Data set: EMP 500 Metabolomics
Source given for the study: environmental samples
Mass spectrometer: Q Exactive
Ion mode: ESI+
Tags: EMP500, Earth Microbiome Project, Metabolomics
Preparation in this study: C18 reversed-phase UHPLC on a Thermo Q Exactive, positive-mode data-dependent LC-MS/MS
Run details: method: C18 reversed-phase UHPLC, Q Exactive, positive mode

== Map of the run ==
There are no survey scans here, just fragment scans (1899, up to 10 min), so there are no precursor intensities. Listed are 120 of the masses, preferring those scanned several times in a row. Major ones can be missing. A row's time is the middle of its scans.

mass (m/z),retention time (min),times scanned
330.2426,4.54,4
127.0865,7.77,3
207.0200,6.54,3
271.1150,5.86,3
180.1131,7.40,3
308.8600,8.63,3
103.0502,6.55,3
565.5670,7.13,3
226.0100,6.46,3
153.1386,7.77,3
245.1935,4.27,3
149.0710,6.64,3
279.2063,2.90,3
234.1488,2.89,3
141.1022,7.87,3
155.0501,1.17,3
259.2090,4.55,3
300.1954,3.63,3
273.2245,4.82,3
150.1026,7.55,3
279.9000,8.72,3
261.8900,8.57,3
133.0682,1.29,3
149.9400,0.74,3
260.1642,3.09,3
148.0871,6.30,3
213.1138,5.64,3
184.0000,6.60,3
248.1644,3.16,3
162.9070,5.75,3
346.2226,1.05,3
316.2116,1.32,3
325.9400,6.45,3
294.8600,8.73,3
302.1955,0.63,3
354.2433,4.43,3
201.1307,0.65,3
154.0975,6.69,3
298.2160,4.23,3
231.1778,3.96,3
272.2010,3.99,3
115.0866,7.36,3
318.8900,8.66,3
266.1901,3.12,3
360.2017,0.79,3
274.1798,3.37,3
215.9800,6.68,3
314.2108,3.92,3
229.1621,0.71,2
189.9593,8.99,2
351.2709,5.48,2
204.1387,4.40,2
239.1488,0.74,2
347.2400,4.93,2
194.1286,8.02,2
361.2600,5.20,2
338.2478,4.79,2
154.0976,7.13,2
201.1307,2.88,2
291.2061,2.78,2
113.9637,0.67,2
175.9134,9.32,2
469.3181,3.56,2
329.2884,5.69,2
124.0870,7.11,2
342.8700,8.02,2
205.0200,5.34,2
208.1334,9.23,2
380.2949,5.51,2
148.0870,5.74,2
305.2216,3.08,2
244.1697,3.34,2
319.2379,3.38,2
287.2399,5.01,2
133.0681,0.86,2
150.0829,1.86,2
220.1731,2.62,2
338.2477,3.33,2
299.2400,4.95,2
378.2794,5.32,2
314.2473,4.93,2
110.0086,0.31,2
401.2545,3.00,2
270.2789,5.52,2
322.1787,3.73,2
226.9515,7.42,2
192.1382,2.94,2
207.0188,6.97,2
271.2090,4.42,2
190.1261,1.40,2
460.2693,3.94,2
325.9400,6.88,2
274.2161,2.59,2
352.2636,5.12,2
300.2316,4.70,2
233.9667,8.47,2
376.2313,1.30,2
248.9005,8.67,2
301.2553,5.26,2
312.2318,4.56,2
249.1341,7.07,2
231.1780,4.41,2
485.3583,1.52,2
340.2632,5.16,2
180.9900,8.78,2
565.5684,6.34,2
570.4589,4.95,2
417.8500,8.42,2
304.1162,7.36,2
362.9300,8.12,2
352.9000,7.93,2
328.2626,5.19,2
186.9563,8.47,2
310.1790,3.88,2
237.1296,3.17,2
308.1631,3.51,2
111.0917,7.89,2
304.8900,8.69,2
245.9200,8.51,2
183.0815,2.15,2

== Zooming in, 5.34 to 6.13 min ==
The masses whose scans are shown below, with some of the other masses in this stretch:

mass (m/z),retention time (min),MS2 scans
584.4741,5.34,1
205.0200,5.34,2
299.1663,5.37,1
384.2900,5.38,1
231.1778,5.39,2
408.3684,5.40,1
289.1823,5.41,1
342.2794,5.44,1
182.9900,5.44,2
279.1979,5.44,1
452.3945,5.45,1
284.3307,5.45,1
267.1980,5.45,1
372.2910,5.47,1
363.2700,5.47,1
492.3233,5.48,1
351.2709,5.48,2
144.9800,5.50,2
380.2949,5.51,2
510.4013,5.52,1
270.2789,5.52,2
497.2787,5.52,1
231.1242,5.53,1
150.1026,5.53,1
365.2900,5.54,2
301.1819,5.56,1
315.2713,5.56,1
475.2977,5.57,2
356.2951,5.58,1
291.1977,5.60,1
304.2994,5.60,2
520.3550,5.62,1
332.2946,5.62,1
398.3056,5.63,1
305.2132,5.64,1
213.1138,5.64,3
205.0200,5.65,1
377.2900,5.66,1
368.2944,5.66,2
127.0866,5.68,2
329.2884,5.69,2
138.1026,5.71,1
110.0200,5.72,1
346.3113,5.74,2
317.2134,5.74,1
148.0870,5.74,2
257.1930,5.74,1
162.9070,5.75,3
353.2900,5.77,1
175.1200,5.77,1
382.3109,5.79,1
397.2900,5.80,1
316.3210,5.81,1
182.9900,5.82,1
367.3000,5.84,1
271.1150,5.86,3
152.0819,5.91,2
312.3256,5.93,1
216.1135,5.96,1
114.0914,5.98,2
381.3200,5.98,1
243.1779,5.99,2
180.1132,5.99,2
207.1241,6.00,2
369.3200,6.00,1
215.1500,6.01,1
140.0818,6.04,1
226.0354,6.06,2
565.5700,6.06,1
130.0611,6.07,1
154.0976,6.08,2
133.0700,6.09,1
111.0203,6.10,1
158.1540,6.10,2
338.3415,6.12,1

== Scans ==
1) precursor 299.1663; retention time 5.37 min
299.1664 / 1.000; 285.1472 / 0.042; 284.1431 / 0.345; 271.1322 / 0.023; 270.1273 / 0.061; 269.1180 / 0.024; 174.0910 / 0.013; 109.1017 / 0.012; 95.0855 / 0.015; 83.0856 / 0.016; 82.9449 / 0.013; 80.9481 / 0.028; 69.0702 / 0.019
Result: Ion formula probably C19H23O3+. Possibly formed in the source.
Peaks:
m/z 69.0702 C5H9+
m/z 83.0856 C6H11+
m/z 95.0855 C7H11+
m/z 269.1180 C17H17O3+ (C2H6 lost)
m/z 270.1273 C17H18O3+•
m/z 284.1431 C18H20O3+•
m/z 299.1664 C19H23O3+ precursor

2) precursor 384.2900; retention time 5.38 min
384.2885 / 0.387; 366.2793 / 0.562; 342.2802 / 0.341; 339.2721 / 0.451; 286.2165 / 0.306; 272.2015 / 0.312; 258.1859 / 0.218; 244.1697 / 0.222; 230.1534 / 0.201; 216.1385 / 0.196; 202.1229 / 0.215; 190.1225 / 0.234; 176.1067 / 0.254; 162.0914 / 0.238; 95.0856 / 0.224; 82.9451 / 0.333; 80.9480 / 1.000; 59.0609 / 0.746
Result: Ion formula probably C25H38NO2+.
Peaks:
m/z 95.0856 C7H11+
m/z 162.0914 C10H12NO+
m/z 176.1067 C11H14NO+
m/z 190.1225 C12H16NO+
m/z 202.1229 C13H16NO+
m/z 216.1385 C14H18NO+
m/z 230.1534 C15H20NO+
m/z 244.1697 C16H22NO+
m/z 258.1859 C17H24NO+
m/z 272.2015 C18H26NO+
m/z 286.2165 C19H28NO+ (C6H10O lost)
m/z 342.2802 C23H36NO+ (C2H2O lost)
m/z 366.2793 C25H36NO+ (H2O lost)
m/z 384.2885 C25H38NO2+ precursor

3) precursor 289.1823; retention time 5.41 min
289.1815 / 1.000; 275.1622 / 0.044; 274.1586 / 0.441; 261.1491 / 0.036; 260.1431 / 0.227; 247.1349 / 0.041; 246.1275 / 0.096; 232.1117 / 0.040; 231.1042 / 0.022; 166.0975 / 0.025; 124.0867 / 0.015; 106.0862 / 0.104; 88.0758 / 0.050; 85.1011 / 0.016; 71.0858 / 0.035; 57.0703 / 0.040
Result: By mass alone: 88.0758 C4H10NO+, 71.0858 C5H11+, 57.0703 C4H9+.

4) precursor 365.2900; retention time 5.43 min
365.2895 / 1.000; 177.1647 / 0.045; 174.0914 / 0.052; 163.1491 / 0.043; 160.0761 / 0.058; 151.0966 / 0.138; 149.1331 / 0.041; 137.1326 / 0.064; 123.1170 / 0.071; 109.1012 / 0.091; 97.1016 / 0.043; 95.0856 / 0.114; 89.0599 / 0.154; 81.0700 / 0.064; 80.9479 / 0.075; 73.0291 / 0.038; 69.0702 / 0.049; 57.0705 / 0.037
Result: Candidate ion formulas, none certain: C19H41O6+ 0.35. By mass alone: 163.1491 C12H19+, 149.1331 C11H17+, 137.1326 C10H17+, 123.1170 C9H15+, 109.1012 C8H13+, 97.1016 C7H13+, 95.0856 C7H11+, 89.0599 C4H9O2+, 81.0700 C6H9+, 73.0291 C3H5O2+, 69.0702 C5H9+, 57.0705 C4H9+.

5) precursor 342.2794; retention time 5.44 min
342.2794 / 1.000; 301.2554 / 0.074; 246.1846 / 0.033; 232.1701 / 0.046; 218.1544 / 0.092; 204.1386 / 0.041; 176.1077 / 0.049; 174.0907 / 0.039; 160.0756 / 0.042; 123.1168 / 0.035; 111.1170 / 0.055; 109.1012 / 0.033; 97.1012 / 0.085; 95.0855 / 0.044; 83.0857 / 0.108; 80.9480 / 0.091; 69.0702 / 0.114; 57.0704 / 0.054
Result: Ion formula probably C23H36NO+.
Peaks:
m/z 57.0704 C4H9+
m/z 69.0702 C5H9+
m/z 83.0857 C6H11+
m/z 95.0855 C7H11+
m/z 97.1012 C7H13+
m/z 109.1012 C8H13+
m/z 111.1170 C8H15+
m/z 123.1168 C9H15+
m/z 160.0756 C10H10NO+
m/z 174.0907 C11H12NO+
m/z 176.1077 C11H14NO+
m/z 204.1386 C13H18NO+
m/z 218.1544 C14H20NO+
m/z 232.1701 C15H22NO+
m/z 246.1846 C16H24NO+ (C7H12 lost)
m/z 342.2794 C23H36NO+ precursor

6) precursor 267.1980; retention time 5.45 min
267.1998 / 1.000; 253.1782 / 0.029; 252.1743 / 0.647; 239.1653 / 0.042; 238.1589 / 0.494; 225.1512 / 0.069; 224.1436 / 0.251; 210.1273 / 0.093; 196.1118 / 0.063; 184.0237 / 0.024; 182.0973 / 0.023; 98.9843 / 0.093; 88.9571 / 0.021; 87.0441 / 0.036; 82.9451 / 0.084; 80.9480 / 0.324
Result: Mass differences fit C3H6 to 225.1512.

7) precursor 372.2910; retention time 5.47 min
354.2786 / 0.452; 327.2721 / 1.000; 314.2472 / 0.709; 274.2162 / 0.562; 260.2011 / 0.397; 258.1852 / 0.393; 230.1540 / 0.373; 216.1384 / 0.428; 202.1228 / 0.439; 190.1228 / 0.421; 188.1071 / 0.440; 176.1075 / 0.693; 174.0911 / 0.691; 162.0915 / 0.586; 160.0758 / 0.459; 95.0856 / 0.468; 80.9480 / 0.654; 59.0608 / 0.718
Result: Ion formula probably C24H38NO2+.
Peaks:
m/z 95.0856 C7H11+
m/z 160.0758 C10H10NO+
m/z 162.0915 C10H12NO+
m/z 174.0911 C11H12NO+
m/z 176.1075 C11H14NO+
m/z 188.1071 C12H14NO+
m/z 190.1228 C12H16NO+
m/z 202.1228 C13H16NO+
m/z 216.1384 C14H18NO+
m/z 230.1540 C15H20NO+
m/z 258.1852 C17H24NO+
m/z 260.2011 C17H26NO+
m/z 274.2162 C18H28NO+ (C6H10O lost)
m/z 314.2472 C21H32NO+ (C3H6O lost)
m/z 354.2786 C24H36NO+ (H2O lost)

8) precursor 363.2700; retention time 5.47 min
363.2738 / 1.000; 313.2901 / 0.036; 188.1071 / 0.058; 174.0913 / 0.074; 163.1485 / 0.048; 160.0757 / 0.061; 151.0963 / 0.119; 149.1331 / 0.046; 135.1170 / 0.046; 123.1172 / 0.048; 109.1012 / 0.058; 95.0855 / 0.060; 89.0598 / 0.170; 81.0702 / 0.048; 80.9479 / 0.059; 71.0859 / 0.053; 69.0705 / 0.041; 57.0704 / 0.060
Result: By mass alone: 163.1485 C12H19+, 149.1331 C11H17+, 135.1170 C10H15+, 123.1172 C9H15+, 109.1012 C8H13+, 95.0855 C7H11+, 89.0598 C4H9O2+, 81.0702 C6H9+, 71.0859 C5H11+, 69.0705 C5H9+, 57.0704 C4H9+.

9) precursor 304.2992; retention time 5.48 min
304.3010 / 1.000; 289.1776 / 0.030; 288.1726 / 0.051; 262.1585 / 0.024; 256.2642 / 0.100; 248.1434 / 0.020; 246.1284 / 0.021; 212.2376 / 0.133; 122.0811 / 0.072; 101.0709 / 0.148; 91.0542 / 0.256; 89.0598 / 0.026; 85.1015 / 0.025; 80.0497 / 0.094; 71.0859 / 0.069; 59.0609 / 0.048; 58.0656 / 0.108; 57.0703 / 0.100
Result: The ion is C21H38N+.
Peaks:
m/z 57.0703 C4H9+
m/z 58.0656 C3H8N+
m/z 71.0859 C5H11+
m/z 80.0497 C5H6N+
m/z 85.1015 C6H13+
m/z 91.0542 C7H7+
m/z 212.2376 C14H30N+ (C7H8 lost)
m/z 304.3010 C21H38N+ precursor

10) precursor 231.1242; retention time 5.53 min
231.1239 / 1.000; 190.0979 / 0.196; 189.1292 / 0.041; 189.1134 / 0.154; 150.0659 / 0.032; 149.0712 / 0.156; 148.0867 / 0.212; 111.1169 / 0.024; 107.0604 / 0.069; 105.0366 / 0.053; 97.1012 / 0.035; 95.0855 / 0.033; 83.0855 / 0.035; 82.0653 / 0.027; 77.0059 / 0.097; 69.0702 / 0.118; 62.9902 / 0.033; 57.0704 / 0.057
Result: The ion is C12H15N4O+.
Peaks:
m/z 57.0704 C4H9+
m/z 69.0702 C5H9+
m/z 82.0653 C5H8N+
m/z 83.0855 C6H11+
m/z 95.0855 C7H11+
m/z 107.0604 C6H7N2+
m/z 148.0867 C8H10N3+ (C4H5NO lost)
m/z 149.0712 C8H9N2O+ (C4H6N2 lost)
m/z 150.0659 C7H8N3O+ (C5H7N lost)
m/z 189.1134 C10H13N4+ (C2H2O lost)
m/z 190.0979 C10H12N3O+ (C2H3N lost)
m/z 231.1239 C12H15N4O+ precursor

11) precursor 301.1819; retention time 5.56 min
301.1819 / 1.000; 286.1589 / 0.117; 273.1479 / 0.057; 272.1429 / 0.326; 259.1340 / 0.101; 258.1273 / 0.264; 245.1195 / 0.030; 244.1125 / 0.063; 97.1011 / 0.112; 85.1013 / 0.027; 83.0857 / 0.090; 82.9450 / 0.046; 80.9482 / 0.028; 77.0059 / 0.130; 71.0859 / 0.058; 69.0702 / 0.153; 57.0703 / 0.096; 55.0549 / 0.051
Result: Candidate ion formulas, none certain: C16H29O3S+ 0.20. Mass differences fit C3H6 to 259.1340. By mass alone: 97.1011 C7H13+, 85.1013 C6H13+, 83.0857 C6H11+, 71.0859 C5H11+, 69.0702 C5H9+, 57.0703 C4H9+, 55.0549 C4H7+.

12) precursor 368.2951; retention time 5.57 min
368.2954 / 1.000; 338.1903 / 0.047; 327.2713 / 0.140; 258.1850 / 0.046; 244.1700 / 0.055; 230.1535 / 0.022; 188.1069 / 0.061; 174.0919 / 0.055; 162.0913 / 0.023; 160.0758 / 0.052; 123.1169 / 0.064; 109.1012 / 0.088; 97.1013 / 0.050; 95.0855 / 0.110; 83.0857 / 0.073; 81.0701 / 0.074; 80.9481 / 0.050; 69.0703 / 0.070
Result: Ion formula probably C25H38NO+.
Peaks:
m/z 69.0703 C5H9+
m/z 81.0701 C6H9+
m/z 83.0857 C6H11+
m/z 95.0855 C7H11+
m/z 97.1013 C7H13+
m/z 109.1012 C8H13+
m/z 123.1169 C9H15+
m/z 160.0758 C10H10NO+
m/z 162.0913 C10H12NO+
m/z 174.0919 C11H12NO+
m/z 188.1069 C12H14NO+
m/z 230.1535 C15H20NO+
m/z 244.1700 C16H22NO+
m/z 258.1850 C17H24NO+
m/z 368.2954 C25H38NO+ precursor

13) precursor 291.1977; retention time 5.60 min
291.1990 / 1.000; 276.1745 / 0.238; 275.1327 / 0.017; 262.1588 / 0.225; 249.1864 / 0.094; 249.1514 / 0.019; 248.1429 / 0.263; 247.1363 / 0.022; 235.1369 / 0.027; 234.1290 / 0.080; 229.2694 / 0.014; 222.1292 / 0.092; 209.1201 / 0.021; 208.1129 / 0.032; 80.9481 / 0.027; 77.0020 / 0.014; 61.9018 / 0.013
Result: Candidate ion formulas, none certain: C15H31O3S+ 0.16. Mass differences fit C2H2O to 249.1864.

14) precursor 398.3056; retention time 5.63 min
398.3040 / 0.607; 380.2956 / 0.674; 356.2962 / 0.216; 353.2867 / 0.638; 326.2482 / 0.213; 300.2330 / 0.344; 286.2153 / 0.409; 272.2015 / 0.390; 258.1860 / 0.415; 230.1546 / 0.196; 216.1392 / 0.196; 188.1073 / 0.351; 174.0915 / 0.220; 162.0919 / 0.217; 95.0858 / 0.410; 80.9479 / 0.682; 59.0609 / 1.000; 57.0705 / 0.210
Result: Ion formula probably C26H40NO2+.
Peaks:
m/z 57.0705 C4H9+
m/z 95.0858 C7H11+
m/z 162.0919 C10H12NO+
m/z 174.0915 C11H12NO+
m/z 188.1073 C12H14NO+
m/z 216.1392 C14H18NO+
m/z 230.1546 C15H20NO+
m/z 258.1860 C17H24NO+
m/z 272.2015 C18H26NO+
m/z 286.2153 C19H28NO+
m/z 300.2330 C20H30NO+ (C6H10O lost)
m/z 326.2482 C22H32NO+ (C4H8O lost)
m/z 353.2867 C25H37O+ (CH3NO lost)
m/z 356.2962 C24H38NO+ (C2H2O lost)
m/z 380.2956 C26H38NO+ (H2O lost)
m/z 398.3040 C26H40NO2+ precursor

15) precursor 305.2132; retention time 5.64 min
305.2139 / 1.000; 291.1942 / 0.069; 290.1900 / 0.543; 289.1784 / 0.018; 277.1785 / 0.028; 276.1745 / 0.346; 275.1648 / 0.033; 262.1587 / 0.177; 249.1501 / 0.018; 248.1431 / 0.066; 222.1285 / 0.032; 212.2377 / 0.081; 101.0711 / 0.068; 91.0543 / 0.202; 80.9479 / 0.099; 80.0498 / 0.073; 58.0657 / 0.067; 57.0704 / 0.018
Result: By mass alone: 101.0711 C4H9N2O+, 91.0543 C7H7+, 80.0498 C5H6N+, 58.0657 C3H8N+.

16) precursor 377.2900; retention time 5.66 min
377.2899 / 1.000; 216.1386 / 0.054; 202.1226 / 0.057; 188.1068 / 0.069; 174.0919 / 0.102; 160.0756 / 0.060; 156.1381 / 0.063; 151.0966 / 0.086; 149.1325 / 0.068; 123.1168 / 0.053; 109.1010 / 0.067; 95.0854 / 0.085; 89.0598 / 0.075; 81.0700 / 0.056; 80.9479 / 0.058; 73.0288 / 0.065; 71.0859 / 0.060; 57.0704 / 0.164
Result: By mass alone: 149.1325 C11H17+, 123.1168 C9H15+, 109.1010 C8H13+, 95.0854 C7H11+, 89.0598 C4H9O2+, 81.0700 C6H9+, 73.0288 C3H5O2+, 71.0859 C5H11+, 57.0704 C4H9+.

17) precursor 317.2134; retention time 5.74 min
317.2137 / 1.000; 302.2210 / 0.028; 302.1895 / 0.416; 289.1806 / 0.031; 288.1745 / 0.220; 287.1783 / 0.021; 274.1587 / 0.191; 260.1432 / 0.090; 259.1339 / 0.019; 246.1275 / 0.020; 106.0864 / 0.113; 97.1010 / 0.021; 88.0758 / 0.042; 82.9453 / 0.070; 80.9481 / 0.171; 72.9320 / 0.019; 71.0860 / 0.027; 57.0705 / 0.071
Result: By mass alone: 106.0864 C4H12NO2+, 97.1010 C7H13+, 88.0758 C4H10NO+, 71.0860 C5H11+, 57.0705 C4H9+.

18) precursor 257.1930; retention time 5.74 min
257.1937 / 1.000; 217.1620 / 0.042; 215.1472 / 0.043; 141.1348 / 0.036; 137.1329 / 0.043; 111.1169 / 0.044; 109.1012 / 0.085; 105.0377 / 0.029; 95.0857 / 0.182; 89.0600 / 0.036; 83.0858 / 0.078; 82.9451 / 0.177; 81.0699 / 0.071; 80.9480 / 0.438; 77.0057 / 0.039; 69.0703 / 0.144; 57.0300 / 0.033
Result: By mass alone: 137.1329 C10H17+, 111.1169 C8H15+, 109.1012 C8H13+, 95.0857 C7H11+, 83.0858 C6H11+, 81.0699 C6H9+, 69.0703 C5H9+.

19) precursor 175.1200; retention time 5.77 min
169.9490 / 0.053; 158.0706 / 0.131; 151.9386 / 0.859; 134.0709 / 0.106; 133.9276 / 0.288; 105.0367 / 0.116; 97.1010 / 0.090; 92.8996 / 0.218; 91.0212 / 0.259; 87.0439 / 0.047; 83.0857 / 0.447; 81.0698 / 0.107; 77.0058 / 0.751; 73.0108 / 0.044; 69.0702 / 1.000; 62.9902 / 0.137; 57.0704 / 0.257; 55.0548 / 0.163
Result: By mass alone: 97.1010 C7H13+, 83.0857 C6H11+, 81.0698 C6H9+, 69.0702 C5H9+, 57.0704 C4H9+, 55.0548 C4H7+.

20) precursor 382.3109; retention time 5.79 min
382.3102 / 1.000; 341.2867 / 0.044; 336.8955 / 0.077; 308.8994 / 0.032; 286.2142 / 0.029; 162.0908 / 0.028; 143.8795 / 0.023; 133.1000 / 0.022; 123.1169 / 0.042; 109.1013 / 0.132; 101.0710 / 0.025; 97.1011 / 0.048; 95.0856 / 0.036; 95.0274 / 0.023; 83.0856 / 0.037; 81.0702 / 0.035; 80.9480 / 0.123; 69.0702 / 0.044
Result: Ion formula probably C26H40NO+.
Peaks:
m/z 69.0702 C5H9+
m/z 81.0702 C6H9+
m/z 83.0856 C6H11+
m/z 95.0856 C7H11+
m/z 97.1011 C7H13+
m/z 109.1013 C8H13+
m/z 123.1169 C9H15+
m/z 162.0908 C10H12NO+
m/z 341.2867 C24H37O+ (C2H3N lost)
m/z 382.3102 C26H40NO+ precursor

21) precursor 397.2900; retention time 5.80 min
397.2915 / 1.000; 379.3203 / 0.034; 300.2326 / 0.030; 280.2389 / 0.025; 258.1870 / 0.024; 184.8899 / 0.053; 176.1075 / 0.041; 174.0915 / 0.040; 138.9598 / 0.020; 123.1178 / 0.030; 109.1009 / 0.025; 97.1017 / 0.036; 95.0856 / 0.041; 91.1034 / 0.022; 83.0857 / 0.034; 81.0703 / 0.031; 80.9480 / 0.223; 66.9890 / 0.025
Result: Ion formula probably C21H42NaO5+. This ion alone may not settle the call.

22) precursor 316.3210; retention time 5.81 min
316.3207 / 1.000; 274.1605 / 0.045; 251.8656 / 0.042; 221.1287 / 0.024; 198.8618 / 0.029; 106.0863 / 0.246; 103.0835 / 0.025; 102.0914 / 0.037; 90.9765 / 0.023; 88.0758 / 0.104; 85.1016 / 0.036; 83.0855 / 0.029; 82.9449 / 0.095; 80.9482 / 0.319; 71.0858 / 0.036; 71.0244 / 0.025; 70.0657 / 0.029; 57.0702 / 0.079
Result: The ion is C19H42NO2+. A better scan would help confirm this.
Peaks:
m/z 57.0702 C4H9+
m/z 71.0858 C5H11+
m/z 83.0855 C6H11+
m/z 85.1016 C6H13+
m/z 316.3207 C19H42NO2+ precursor

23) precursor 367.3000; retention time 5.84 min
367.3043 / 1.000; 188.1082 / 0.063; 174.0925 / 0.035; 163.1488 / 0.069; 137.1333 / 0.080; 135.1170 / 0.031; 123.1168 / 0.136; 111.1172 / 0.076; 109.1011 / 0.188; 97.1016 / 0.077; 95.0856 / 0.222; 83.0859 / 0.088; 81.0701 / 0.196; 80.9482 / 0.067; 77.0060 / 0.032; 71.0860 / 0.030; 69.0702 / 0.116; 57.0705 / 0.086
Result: Candidate ion formulas, none certain: C26H39O+ 0.65. Assuming C26H39O+: assigned ions: 163.1488 C12H19+, 137.1333 C10H17+, 135.1170 C10H15+, 123.1168 C9H15+, 111.1172 C8H15+, 109.1011 C8H13+, 97.1016 C7H13+, 95.0856 C7H11+, 83.0859 C6H11+, 81.0701 C6H9+, 71.0860 C5H11+, 69.0702 C5H9+, 57.0705 C4H9+.

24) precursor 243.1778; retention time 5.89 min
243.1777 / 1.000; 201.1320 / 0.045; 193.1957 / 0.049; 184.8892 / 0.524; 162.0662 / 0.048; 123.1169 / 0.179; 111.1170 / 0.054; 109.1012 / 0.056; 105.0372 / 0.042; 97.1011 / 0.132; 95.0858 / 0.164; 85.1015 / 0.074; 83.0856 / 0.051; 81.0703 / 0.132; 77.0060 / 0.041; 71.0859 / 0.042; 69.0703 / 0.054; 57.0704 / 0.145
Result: By mass alone: 123.1169 C9H15+, 111.1170 C8H15+, 109.1012 C8H13+, 97.1011 C7H13+, 95.0858 C7H11+, 85.1015 C6H13+, 83.0856 C6H11+, 81.0703 C6H9+, 71.0859 C5H11+, 69.0703 C5H9+, 57.0704 C4H9+.

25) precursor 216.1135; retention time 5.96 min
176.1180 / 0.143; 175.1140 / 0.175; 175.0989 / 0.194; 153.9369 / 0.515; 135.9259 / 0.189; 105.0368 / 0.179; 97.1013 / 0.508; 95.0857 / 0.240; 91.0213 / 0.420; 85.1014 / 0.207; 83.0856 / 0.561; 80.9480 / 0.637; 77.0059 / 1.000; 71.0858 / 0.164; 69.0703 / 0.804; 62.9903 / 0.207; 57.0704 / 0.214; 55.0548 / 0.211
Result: By mass alone: 97.1013 C7H13+, 95.0857 C7H11+, 85.1014 C6H13+, 83.0856 C6H11+, 71.0858 C5H11+, 69.0703 C5H9+, 57.0704 C4H9+, 55.0548 C4H7+.

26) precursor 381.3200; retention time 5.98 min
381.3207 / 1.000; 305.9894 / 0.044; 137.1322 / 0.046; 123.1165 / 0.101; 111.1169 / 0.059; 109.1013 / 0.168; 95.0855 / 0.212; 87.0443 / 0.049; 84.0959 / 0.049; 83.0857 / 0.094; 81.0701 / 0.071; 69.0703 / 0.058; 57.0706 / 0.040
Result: Candidate ion formulas, none certain: C21H41N4O2+ 0.08. By mass alone: 137.1322 C10H17+, 123.1165 C9H15+, 111.1169 C8H15+, 109.1013 C8H13+, 95.0855 C7H11+, 87.0443 C4H7O2+, 83.0857 C6H11+, 81.0701 C6H9+, 69.0703 C5H9+, 57.0706 C4H9+.

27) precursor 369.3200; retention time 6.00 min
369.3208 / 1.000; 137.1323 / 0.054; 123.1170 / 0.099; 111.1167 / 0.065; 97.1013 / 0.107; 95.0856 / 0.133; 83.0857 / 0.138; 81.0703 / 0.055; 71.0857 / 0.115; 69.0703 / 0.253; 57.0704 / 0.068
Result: Candidate ion formulas, none certain: C20H41N4O2+ 0.10. By mass alone: 137.1323 C10H17+, 123.1170 C9H15+, 111.1167 C8H15+, 97.1013 C7H13+, 95.0856 C7H11+, 83.0857 C6H11+, 81.0703 C6H9+, 71.0857 C5H11+, 69.0703 C5H9+, 57.0704 C4H9+.

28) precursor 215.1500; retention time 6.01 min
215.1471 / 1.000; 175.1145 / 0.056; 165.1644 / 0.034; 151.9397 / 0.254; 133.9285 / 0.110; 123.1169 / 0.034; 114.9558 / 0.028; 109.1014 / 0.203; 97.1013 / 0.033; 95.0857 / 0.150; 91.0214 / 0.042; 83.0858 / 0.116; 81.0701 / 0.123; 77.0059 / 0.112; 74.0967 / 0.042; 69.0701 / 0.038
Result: By mass alone: 123.1169 C9H15+, 74.0967 C4H12N+.

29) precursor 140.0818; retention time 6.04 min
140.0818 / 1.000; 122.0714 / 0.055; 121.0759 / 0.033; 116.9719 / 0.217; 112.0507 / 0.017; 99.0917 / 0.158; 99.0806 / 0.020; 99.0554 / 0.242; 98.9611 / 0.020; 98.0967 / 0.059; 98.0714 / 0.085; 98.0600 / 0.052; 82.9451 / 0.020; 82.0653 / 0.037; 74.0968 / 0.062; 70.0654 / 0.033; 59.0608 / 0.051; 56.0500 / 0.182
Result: The ion is C6H10N3O+.
Peaks:
m/z 56.0500 C3H6N+ (C3H4N2O lost)
m/z 59.0608 C2H7N2+ (C4H3NO lost)
m/z 70.0654 C4H8N+ (C2H2N2O lost)
m/z 82.0653 C5H8N+ (CH2N2O lost)
m/z 98.0600 C5H8NO+ (CH2N2 lost)
m/z 98.0714 C4H8N3+ (C2H2O lost)
m/z 99.0554 C4H7N2O+ (C2H3N lost)
m/z 112.0507 C4H6N3O+ (C2H4 lost)
m/z 122.0714 C6H8N3+ (H2O lost)
m/z 140.0818 C6H10N3O+ precursor

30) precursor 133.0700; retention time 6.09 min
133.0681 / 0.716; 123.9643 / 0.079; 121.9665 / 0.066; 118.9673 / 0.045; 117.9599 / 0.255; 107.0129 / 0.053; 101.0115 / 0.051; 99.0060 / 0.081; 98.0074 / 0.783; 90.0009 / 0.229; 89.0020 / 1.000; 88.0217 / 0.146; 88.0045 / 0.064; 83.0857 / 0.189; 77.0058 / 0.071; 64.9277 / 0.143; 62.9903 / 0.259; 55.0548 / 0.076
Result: By mass alone: 83.0857 C6H11+, 55.0548 C4H7+.

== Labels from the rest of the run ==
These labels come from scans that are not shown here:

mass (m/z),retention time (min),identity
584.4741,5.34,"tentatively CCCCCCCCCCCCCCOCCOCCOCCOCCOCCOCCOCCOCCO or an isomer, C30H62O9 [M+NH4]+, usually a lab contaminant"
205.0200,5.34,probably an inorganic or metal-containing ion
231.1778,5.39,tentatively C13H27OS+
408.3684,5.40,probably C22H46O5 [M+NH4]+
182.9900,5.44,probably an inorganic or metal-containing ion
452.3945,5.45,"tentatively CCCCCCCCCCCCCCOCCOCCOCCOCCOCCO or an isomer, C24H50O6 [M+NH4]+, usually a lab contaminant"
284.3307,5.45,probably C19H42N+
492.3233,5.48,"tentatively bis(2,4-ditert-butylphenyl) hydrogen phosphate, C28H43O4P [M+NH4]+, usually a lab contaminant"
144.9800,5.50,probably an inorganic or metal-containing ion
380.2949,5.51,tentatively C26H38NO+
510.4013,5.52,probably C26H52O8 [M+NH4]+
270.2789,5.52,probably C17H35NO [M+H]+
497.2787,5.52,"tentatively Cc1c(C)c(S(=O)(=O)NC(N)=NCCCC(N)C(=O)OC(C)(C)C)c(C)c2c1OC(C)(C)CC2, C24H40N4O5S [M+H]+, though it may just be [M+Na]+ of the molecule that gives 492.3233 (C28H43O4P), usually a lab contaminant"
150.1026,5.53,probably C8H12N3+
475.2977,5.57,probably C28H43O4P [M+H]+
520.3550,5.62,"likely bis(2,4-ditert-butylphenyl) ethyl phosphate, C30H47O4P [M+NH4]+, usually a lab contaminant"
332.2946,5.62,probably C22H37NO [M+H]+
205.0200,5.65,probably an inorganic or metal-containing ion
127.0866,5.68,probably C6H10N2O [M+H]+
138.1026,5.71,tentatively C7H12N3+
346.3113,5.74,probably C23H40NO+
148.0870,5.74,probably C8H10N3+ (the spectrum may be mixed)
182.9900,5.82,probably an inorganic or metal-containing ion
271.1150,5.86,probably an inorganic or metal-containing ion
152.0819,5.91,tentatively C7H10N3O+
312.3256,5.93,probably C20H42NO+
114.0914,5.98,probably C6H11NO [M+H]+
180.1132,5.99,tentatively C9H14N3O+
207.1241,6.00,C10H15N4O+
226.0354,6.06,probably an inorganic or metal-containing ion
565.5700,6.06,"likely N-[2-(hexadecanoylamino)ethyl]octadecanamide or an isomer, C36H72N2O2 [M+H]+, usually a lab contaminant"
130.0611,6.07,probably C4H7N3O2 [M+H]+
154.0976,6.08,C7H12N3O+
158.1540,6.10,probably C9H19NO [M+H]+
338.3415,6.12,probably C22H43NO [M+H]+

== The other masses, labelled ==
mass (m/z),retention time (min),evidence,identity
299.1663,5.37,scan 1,tentatively C19H23O3+
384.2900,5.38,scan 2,tentatively C25H38NO2+
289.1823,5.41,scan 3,no label
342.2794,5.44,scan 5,tentatively C23H36NO+
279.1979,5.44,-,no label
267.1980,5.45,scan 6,no label
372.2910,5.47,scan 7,tentatively C24H38NO2+
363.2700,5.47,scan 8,no label
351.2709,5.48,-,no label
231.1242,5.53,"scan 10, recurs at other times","C12H15N4O+ (perhaps background, or a peak's tail)"
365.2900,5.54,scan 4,no label
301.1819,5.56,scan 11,no label
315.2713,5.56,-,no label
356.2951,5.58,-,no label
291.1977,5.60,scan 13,no label
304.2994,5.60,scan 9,C21H38N+
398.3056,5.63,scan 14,tentatively C26H40NO2+
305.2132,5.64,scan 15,no label
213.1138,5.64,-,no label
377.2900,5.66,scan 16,no label
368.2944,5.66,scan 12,tentatively C25H38NO+
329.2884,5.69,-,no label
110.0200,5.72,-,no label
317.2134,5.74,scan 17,no label
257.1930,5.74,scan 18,no label
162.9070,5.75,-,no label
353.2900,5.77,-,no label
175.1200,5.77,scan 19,no label
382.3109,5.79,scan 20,tentatively C26H40NO+
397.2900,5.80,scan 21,tentatively C21H42NaO5+
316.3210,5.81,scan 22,probably C19H42NO2+
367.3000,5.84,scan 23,no label
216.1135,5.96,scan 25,no label
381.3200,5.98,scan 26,no label
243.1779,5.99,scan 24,no label
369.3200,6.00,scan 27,no label
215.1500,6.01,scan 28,no label
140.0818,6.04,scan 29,C6H10N3O+
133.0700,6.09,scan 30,no label
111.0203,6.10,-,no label